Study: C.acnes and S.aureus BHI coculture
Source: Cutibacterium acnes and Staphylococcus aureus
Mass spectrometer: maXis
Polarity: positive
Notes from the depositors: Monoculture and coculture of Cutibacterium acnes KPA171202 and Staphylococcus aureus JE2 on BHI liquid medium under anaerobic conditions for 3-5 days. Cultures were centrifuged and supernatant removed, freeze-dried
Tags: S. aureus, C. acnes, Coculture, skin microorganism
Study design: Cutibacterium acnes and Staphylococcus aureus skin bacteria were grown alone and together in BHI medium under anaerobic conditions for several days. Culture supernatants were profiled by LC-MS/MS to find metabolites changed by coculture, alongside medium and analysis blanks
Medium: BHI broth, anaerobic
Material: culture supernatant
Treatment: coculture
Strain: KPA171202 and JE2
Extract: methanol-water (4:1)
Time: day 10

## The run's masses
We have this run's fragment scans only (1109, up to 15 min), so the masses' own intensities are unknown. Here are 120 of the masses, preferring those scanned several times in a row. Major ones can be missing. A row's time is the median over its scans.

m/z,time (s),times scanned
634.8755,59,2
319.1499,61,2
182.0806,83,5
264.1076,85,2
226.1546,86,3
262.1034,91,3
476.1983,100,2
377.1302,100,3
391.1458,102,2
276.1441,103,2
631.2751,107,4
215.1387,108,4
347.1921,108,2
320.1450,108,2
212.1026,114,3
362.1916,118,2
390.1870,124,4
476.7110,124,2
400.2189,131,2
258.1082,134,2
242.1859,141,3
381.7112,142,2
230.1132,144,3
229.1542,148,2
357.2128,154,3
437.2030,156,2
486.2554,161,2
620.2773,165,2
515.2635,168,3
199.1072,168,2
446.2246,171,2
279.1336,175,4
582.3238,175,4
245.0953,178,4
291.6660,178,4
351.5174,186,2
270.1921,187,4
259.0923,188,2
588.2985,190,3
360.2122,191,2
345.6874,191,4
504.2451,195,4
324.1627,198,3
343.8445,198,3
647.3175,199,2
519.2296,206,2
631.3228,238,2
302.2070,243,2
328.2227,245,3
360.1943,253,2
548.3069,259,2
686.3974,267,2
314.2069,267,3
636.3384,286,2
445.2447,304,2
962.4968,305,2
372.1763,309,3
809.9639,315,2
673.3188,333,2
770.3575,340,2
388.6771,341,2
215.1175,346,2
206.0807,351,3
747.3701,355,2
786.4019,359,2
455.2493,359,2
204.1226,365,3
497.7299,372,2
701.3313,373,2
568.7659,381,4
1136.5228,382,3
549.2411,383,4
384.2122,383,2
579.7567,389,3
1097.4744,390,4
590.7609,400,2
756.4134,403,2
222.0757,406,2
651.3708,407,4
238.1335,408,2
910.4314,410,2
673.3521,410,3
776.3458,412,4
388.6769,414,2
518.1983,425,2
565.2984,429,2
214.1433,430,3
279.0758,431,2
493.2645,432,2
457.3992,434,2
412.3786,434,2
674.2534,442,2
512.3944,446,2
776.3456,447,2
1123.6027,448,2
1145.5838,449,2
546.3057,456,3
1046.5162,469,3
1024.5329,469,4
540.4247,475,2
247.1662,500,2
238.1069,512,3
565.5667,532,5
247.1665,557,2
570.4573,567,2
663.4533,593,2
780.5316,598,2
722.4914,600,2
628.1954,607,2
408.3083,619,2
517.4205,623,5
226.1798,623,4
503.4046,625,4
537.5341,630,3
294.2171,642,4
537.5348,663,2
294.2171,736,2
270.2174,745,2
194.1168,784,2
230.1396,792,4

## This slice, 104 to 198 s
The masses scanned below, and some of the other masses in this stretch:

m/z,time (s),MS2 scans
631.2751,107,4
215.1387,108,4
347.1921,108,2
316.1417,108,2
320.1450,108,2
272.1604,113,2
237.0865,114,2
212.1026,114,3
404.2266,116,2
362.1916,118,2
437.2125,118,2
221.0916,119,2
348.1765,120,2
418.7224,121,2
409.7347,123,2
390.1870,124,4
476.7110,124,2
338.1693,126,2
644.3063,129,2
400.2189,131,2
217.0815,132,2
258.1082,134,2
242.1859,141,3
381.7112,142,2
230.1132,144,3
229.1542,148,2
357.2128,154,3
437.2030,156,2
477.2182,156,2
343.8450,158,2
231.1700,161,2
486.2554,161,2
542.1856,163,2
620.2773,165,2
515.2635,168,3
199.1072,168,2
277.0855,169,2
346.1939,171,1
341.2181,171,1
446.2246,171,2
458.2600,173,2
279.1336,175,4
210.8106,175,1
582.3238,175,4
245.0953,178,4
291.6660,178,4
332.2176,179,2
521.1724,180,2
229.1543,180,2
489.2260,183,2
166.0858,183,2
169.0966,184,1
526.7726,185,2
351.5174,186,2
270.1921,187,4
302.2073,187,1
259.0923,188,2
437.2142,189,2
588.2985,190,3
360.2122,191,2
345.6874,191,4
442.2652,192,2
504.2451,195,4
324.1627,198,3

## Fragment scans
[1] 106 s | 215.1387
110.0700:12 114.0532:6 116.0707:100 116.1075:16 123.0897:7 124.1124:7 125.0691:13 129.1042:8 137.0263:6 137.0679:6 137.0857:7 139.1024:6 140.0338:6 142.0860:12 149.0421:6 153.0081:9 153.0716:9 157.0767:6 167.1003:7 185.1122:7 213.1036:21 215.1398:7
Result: Likely formula C10H18N2O3 ([M+H]+, ion C10H19N2O3+).
Peak assignments: 215.1398 precursor; 142.0860 C7H12NO2+ loss of C3H7NO; 124.1124 C8H14N+ loss of C2H5NO3; 116.0707 C5H10NO2+ loss of C5H9NO

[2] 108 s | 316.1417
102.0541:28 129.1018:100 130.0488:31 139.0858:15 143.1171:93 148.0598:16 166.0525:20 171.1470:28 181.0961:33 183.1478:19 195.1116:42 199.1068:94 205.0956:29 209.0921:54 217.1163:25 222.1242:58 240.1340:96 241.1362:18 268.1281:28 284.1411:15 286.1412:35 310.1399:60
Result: Fragments with one fitting formula: 143.1171 C7H15N2O+, 139.0858 C7H11N2O+, 130.0488 C5H8NO3+, 129.1018 C6H13N2O+, 102.0541 C4H8NO2+. Candidate ion formulas, none certain: C13H23N3O4P+ 0.14. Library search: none.

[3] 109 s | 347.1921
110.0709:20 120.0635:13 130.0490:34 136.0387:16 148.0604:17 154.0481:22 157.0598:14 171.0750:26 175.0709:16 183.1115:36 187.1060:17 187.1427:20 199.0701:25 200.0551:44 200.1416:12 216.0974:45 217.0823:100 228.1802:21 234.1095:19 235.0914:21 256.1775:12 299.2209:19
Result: Likely formula C14H26N4O6 ([M+H]+, ion C14H27N4O6+). Likely class: Polypeptides.
Peak assignments: 235.0914 C8H15N2O6+; 216.0974 C8H14N3O4+; 200.0551 C8H10NO5+; 199.0701 C8H11N2O4+; 187.1427 C9H19N2O2+; 187.1060 C8H15N2O3+; 183.1115 C9H15N2O2+; 175.0709 C6H11N2O4+; 171.0750 C7H11N2O3+; 157.0598 C6H9N2O3+; 154.0481 C5H6N4O2+•; 148.0604 C5H10NO4+; 136.0387 C7H6NO2+; 130.0490 C5H8NO3+; 110.0709 C5H8N3+
Candidates for C14H26N4O6 [M+H]+, with the chance of each: 0.09 Ile-Asn-Thr, CCC(C)C(N)C(=O)NC(CC(N)=O)C(=O)NC(C(=O)O)C(C)O; 0.08 Leu-Asn-Thr, CC(C)CC(N)C(=O)NC(CC(N)=O)C(=O)NC(C(=O)O)C(C)O; 0.83 not listed

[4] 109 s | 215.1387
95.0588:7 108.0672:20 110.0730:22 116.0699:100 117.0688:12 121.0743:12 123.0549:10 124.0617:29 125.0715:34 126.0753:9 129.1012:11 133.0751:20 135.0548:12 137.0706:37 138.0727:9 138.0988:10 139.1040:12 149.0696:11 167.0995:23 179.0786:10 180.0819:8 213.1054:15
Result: Likely formula C10H18N2O3 ([M+H]+, ion C10H19N2O3+). This scan alone may not settle the call.
Peak assignments: 149.0696 C8H9N2O+; 137.0706 C7H9N2O+; 135.0548 C7H7N2O+; 133.0751 C8H9N2+; 129.1012 C6H13N2O+ loss of C4H6O2; 124.0617 C6H8N2O+•; 117.0688 C9H9+; 116.0699 C5H10NO2+ loss of C5H9NO; 108.0672 C6H8N2+•

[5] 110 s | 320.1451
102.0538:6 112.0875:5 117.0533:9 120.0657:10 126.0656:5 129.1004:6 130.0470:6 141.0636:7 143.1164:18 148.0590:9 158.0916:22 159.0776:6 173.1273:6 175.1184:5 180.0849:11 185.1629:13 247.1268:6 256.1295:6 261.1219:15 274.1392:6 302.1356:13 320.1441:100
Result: Neutral losses: CH2O2 to 274.1392, CH2O2 + H2O to 256.1295, C6H10O5 to 158.0916. Fragments with one fitting formula: 158.0916 C6H12N3O2+, 126.0656 C5H8N3O+, 102.0538 C4H8NO2+. No formula scored well. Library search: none.

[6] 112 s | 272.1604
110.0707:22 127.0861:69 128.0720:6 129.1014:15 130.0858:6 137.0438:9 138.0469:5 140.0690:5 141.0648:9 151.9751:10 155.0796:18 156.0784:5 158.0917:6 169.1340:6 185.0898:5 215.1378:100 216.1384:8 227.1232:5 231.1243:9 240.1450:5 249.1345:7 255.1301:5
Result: [M+H]+ of C12H21N3O4; a weak lead is Gly-Pro-Val, CC(C)C(NC(=O)C1CCCN1C(=O)CN)C(=O)O or something close to it.
Peak assignments: 215.1378 C10H19N2O3+ loss of C2H3NO; 158.0917 C6H12N3O2+; 141.0648 C6H9N2O2+; 140.0690 C7H10NO2+; 130.0858 C6H12NO2+; 129.1014 C6H13N2O+; 127.0861 C6H11N2O+; 110.0707 C5H8N3+

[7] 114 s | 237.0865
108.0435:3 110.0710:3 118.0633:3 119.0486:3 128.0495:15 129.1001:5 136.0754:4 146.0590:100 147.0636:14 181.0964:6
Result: Likely formula C11H12N2O4 ([M+H]+, ion C11H13N2O4+).
Peak assignments: 181.0964 C9H13N2O2+ loss of C2O2; 146.0590 C9H8NO+ loss of C2H5NO3; 136.0754 C8H10NO+; 128.0495 C9H6N+
Candidates for C11H12N2O4 [M+H]+, with the chance of each: 0.22 3-(3-hydroxy-2-oxo-2,3-dihydro-1H-indol-3-yl)-alanine, NC(CC1(O)C(=O)Nc2ccccc21)C(=O)O; 0.11 Formylkynurenine, NC(CC(=O)c1ccccc1NC=O)C(=O)O; 0.67 not listed

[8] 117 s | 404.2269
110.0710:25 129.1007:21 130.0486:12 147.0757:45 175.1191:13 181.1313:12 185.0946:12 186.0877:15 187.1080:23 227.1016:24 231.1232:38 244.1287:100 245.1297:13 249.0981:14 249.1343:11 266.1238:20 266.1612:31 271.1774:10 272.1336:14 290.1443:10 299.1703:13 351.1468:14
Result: Fragments with one fitting formula: 147.0757 C5H11N2O3+, 130.0486 C5H8NO3+. No formula scored well. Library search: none.

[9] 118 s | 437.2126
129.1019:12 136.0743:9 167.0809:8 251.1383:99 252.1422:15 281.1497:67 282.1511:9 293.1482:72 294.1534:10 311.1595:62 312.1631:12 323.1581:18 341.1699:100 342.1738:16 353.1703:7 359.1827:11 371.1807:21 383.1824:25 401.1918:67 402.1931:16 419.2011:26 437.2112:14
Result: Neutral losses: H2O to 419.2011. Fragments with one fitting formula: 167.0809 C8H11N2O2+, 129.1019 C6H13N2O+. No formula scored well. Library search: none.

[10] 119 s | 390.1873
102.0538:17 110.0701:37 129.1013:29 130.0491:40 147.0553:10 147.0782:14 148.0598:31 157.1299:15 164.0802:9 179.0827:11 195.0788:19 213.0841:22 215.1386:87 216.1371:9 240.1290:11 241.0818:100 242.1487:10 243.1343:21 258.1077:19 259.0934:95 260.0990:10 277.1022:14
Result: [M+H]+ of C16H27N3O8; a weak lead is Glu-Leu-Glu, CC(C)CC(NC(=O)C(N)CCC(=O)O)C(=O)NC(CCC(=O)O)C(=O)O or something close to it.
Peak assignments: 277.1022 C10H17N2O7+; 259.0934 C13H13N3O3+•; 258.1077 C10H16N3O5+; 242.1487 C11H20N3O3+; 241.0818 C10H13N2O5+; 216.1371 C14H18NO+; 215.1386 C10H19N2O3+; 195.0788 C14H11O+; 164.0802 C8H10N3O+; 148.0598 C5H10NO4+; 147.0782 C8H9N3+•; 147.0553 C8H7N2O+; 130.0491 C5H8NO3+; 129.1013 C6H13N2O+; 110.0701 C5H8N3+; 102.0538 C4H8NO2+

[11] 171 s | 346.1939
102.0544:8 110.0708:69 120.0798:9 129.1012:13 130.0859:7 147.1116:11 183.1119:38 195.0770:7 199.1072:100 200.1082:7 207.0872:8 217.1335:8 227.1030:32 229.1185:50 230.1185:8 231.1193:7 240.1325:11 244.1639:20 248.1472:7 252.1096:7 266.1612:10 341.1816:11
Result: Fragments with one fitting formula: 147.1116 C6H15N2O2+, 130.0859 C6H12NO2+, 120.0798 C8H10N+, 110.0708 C5H8N3+, 102.0544 C4H8NO2+. Often a marker: 110.0708 (histidine immonium); isomers are possible. No formula scored well. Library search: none.

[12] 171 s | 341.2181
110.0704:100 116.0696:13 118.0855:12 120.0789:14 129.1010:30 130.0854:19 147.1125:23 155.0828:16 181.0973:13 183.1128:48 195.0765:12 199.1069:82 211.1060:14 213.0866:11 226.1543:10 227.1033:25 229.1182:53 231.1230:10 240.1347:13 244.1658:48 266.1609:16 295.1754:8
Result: Fragments with one fitting formula: 147.1125 C6H15N2O2+, 118.0855 C5H12NO2+, 116.0696 C5H10NO2+, 110.0704 C5H8N3+. Often a marker: 110.0704 (histidine immonium); isomers are possible. Candidate ion formulas, none certain: C16H29N4O4+ 0.30. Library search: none.

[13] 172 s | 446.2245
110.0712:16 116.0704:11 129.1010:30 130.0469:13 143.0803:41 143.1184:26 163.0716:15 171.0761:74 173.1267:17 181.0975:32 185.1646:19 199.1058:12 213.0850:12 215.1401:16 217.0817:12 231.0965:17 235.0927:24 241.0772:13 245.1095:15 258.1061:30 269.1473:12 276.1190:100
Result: Fragments with one fitting formula: 143.0803 C6H11N2O2+, 116.0704 C5H10NO2+. No formula scored well. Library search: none.

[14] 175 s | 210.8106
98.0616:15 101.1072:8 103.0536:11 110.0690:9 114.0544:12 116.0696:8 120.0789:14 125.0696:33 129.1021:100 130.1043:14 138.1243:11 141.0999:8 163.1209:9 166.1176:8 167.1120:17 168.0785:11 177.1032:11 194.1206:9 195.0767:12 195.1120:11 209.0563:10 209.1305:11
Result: No formula scored well. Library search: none.

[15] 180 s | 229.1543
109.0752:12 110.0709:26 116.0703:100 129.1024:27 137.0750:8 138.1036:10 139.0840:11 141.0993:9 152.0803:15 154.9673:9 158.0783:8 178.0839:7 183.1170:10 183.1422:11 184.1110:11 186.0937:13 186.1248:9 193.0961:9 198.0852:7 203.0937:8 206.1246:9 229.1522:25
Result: Tentative composition C11H21N2O3+.
Peak assignments: 229.1522 precursor; 129.1024 C6H13N2O+; 116.0703 C5H10NO2+; 109.0752 C6H9N2+

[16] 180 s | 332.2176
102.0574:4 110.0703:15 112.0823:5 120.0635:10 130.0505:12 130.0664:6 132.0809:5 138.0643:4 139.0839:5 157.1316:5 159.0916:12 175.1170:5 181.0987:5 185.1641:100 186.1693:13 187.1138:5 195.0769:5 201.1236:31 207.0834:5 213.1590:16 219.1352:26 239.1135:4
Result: Tentative composition C15H30N3O5+.
Peak assignments: 219.1352 C12H17N3O+•; 213.1590 C11H21N2O2+; 185.1641 C10H21N2O+; 159.0916 C10H11N2+; 132.0809 C9H10N+; 110.0703 C5H8N3+
Candidates for C15H29N3O5 [M+H]+, with the chance of each: 0.13 Leu-Val-Thr, CC(C)CC(N)C(=O)NC(C(=O)NC(C(=O)O)C(C)O)C(C)C; 0.04 Val-Leu-Thr, CC(C)CC(NC(=O)C(N)C(C)C)C(=O)NC(C(=O)O)C(C)O; 0.04 Ile-Val-Thr, CCC(C)C(N)C(=O)NC(C(=O)NC(C(=O)O)C(C)O)C(C)C; 0.03 CCCC(NC(=O)C(N)CC(C)C)C(=O)NC(C(=O)O)C(C)O (in silico); 0.76 not listed

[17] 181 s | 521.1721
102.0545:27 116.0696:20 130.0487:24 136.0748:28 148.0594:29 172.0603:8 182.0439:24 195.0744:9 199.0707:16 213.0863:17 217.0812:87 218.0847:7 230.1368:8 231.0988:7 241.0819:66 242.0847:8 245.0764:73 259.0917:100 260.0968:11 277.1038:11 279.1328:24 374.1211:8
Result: Likely formula C19H28N4O13 ([M+H]+, ion C19H29N4O13+).
Peak assignments: 279.1328 C14H19N2O4+; 277.1038 C13H15N3O4+•; 259.0917 C10H15N2O6+; 245.0764 C9H13N2O6+; 230.1368 C11H20NO4+; 217.0812 C8H13N2O5+; 213.0863 C9H13N2O4+; 199.0707 C8H11N2O4+; 182.0439 C8H8NO4+; 172.0603 C7H10NO4+; 148.0594 C5H10NO4+; 136.0748 C8H10NO+; 130.0487 C5H8NO3+; 116.0696 C5H10NO2+; 102.0545 C4H8NO2+
Candidates for C19H28N4O13 [M+H]+, with the chance of each: 0.09 NC(CC(=O)O)C(=O)NC(CCC(=O)O)C(=O)NC(CCC(=O)O)C(=O)NC(CCC(=O)O)C(=O)O (in silico); 0.03 NC(CC(=O)O)C(=O)NC(CCC(=O)O)C(=O)NC(CCC(=O)NC(CCC(=O)O)C(=O)O)C(=O)O (in silico); 0.88 not listed

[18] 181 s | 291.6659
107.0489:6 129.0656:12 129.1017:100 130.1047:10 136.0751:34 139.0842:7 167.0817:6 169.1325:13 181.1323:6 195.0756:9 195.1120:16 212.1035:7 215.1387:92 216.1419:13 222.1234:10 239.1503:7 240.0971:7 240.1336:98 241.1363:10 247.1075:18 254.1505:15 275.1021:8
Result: No formula scored well. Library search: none.

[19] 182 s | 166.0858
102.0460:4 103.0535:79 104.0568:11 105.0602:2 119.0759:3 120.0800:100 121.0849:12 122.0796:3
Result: Tentatively Phenylalanine, NC(Cc1ccccc1)C(=O)O (C9H11NO2, [M+H]+).
Peak assignments: 120.0800 C8H10N+ loss of CH2O2; 103.0535 C8H7+ loss of CH5NO2
Candidates for C9H11NO2 [M+H]+, with the chance of each: 0.69 Phenylalanine, NC(Cc1ccccc1)C(=O)O; 0.31 not listed

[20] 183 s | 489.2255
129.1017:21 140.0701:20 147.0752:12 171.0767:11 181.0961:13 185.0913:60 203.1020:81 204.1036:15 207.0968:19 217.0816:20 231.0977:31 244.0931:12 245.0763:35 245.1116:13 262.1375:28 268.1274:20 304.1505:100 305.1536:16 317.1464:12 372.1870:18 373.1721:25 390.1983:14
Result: Fragments with one fitting formula: 147.0752 C5H11N2O3+, 140.0701 C7H10NO2+, 129.1017 C6H13N2O+. No formula scored well. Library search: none.

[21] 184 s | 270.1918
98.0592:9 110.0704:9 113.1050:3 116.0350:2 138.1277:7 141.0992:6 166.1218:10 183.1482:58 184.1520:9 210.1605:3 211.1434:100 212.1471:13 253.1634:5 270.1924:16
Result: [M+H]+ of C12H23N5O2; a weak lead is cyclo(L-Leu-Arg), CC(C)CC1NC(=O)C(CCCNC(=N)N)NC1=O or something close to it.
Peak assignments: 270.1924 precursor; 211.1434 C11H19N2O2+ loss of CH5N3; 183.1482 C10H19N2O+ loss of C2H5N3O; 166.1218 C10H16NO+; 138.1277 C9H16N+; 110.0704 C5H8N3+; 98.0592 C5H8NO+
Candidates for C12H23N5O2 [M+H]+, with the chance of each: 0.36 cyclo(L-Leu-Arg), CC(C)CC1NC(=O)C(CCCNC(=N)N)NC1=O; 0.08 CCC(C)C1NC(=O)C(CCCNC(=N)N)NC1=O (in silico); 0.56 not listed

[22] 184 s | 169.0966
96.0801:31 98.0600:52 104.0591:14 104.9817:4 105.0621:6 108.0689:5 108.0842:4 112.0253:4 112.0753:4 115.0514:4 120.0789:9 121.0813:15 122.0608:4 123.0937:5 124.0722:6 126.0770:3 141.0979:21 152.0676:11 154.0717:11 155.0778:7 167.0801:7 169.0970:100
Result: Ion formula C8H13N2O2+; adduct and structure open. This scan alone may not settle the call.

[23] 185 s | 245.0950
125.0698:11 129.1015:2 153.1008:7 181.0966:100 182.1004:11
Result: [M+H]+ of C10H16N2O3S; a weak lead is Cyclo(L-Pro-OMet), C[S+]([O-])CCC1NC(=O)C2CCCN2C1=O or something close to it.
Peak assignments: 181.0966 C9H13N2O2+ loss of CH4OS; 153.1008 C8H13N2O+ loss of C2H4O2S; 125.0698 C6H9N2O+

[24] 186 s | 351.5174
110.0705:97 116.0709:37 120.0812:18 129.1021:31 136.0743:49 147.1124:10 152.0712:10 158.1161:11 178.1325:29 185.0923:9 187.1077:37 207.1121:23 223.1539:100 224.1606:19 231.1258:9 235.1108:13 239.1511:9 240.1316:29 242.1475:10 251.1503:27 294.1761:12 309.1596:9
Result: Fragments with one fitting formula: 147.1124 C6H15N2O2+, 129.1021 C6H13N2O+, 110.0705 C5H8N3+. Often a marker: 110.0705 (histidine immonium); isomers are possible. No formula scored well. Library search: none.

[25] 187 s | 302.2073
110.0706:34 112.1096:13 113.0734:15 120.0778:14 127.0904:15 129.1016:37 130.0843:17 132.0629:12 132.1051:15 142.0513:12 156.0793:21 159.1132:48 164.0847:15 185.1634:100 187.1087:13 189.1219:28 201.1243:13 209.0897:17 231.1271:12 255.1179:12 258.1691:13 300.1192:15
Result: Fragments with one fitting formula: 129.1016 C6H13N2O+, 110.0706 C5H8N3+. Often a marker: 110.0706 (histidine immonium); isomers are possible. No formula scored well. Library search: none.

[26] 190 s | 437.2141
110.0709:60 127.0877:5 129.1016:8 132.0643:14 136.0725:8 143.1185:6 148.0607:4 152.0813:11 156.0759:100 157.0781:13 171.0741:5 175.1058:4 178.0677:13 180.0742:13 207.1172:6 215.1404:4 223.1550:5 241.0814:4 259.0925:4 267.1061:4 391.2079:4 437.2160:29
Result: Fragments with one fitting formula: 156.0759 C6H10N3O2+, 152.0813 C7H10N3O+, 132.0643 C5H10NO3+, 129.1016 C6H13N2O+, 110.0709 C5H8N3+. Often a marker: 110.0709 (histidine immonium); isomers are possible. No formula scored well. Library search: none.

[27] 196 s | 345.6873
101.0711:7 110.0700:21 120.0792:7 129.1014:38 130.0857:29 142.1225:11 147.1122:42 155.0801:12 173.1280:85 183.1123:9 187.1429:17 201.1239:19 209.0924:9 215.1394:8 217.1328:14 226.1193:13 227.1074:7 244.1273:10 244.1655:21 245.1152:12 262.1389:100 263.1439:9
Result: Fragments with one fitting formula: 142.1225 C8H16NO+, 130.0857 C6H12NO2+, 129.1014 C6H13N2O+, 110.0700 C5H8N3+, 101.0711 C4H9N2O+. Often a marker: 110.0700 (histidine immonium); isomers are possible. No formula scored well. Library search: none.

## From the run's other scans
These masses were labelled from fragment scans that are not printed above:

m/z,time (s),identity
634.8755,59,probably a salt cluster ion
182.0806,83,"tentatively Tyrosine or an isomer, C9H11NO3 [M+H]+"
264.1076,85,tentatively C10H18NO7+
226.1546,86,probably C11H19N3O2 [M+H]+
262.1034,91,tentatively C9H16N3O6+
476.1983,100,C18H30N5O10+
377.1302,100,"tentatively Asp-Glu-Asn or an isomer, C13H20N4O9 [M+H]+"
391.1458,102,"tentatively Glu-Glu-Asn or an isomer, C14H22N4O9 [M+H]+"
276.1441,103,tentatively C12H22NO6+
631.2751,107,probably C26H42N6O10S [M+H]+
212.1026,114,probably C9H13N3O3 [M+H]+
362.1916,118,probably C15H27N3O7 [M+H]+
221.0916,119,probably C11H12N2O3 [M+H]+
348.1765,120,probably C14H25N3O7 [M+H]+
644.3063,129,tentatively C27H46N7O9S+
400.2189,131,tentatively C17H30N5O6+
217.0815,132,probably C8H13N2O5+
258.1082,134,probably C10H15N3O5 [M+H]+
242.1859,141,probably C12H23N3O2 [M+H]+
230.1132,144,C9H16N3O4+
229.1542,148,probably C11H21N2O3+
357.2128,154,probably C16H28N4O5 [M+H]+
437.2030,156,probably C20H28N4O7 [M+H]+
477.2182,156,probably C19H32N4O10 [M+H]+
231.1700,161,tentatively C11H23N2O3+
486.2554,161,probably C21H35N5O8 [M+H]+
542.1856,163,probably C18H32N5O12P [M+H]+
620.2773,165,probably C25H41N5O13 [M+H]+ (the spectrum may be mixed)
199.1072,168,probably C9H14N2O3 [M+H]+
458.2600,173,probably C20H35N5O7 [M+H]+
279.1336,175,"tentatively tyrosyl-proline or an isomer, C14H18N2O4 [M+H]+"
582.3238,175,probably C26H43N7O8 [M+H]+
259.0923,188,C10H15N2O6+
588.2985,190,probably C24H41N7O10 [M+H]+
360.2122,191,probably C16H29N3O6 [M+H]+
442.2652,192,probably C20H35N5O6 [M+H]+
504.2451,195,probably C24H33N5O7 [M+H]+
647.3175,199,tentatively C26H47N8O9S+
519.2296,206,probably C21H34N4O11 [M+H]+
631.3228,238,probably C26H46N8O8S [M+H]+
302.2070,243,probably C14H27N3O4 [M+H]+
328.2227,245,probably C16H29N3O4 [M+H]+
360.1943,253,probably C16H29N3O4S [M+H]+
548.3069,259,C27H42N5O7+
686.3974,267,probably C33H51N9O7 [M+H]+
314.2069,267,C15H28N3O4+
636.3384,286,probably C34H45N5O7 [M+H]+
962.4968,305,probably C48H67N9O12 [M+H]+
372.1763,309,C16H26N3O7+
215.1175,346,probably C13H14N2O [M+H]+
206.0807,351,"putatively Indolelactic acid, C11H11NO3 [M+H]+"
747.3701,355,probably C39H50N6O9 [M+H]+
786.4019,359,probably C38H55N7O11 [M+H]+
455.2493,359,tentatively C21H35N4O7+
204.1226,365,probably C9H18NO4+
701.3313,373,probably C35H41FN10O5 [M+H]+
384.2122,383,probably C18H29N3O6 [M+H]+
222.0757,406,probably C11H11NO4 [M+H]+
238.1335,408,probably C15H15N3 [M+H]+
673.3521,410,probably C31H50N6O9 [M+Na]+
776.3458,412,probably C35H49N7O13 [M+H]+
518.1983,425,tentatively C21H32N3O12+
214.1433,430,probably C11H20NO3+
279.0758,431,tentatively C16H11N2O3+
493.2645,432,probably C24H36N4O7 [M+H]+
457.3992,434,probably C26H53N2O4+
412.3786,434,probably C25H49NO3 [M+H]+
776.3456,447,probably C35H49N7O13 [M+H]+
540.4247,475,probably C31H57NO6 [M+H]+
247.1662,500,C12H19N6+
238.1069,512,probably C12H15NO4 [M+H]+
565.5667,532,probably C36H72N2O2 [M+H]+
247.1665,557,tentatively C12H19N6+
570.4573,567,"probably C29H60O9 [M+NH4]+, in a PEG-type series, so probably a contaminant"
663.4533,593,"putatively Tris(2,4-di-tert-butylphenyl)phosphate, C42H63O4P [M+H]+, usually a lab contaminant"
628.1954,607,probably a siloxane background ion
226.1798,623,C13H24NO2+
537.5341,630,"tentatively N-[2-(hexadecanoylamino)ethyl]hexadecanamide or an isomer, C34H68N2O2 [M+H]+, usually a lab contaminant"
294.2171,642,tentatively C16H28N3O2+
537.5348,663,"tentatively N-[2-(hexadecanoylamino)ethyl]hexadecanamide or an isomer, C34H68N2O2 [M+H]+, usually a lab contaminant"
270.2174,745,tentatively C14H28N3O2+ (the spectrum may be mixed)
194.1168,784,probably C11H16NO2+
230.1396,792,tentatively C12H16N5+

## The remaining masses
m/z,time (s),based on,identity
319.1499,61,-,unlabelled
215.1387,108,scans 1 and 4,probably C10H18N2O3 [M+H]+
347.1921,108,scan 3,probably C14H26N4O6 [M+H]+
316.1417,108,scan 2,unlabelled
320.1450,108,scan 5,unlabelled
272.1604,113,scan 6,"tentatively Gly-Pro-Val or an isomer, C12H21N3O4 [M+H]+"
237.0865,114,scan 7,probably C11H12N2O4 [M+H]+
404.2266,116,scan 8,unlabelled
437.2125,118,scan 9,unlabelled
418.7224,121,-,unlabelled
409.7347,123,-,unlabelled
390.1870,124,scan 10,"tentatively Glu-Leu-Glu or an isomer, C16H27N3O8 [M+H]+"
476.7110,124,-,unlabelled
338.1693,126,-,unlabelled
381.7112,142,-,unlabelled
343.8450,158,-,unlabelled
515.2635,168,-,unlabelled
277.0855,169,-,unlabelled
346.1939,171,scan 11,unlabelled
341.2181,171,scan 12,unlabelled
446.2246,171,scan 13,unlabelled
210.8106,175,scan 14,unlabelled
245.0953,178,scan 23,"tentatively Cyclo(L-Pro-OMet) or an isomer, C10H16N2O3S [M+H]+"
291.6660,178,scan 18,unlabelled
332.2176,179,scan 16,tentatively C15H30N3O5+
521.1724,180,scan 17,probably C19H28N4O13 [M+H]+
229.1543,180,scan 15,tentatively C11H21N2O3+
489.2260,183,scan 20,unlabelled
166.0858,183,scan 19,"tentatively Phenylalanine, C9H11NO2 [M+H]+"
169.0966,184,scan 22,probably C8H13N2O2+
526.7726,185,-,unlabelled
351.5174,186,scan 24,unlabelled
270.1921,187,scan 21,"tentatively cyclo(L-Leu-Arg) or an isomer, C12H23N5O2 [M+H]+"
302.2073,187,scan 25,unlabelled
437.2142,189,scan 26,unlabelled
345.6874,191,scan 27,unlabelled
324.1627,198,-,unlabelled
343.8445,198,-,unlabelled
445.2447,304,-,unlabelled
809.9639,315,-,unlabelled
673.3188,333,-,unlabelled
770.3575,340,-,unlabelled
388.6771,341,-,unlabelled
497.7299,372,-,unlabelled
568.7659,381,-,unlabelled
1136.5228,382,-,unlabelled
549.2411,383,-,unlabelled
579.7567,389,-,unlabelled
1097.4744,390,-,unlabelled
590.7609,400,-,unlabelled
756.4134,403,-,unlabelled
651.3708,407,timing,probably [M+H]+ of the molecule that gives 673.3521 (C31H50N6O9)
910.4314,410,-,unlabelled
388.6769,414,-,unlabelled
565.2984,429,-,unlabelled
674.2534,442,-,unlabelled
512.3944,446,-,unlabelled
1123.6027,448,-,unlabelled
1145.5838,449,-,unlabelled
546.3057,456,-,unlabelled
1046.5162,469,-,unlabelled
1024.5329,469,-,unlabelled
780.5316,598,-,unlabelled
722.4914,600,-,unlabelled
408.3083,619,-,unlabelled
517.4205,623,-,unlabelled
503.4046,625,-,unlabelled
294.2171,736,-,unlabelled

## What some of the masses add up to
- At 410 s, 2 masses probably come from one molecule, C31H50N6O9: 673.3521 [M+Na]+ and 651.3708 [M+H]+.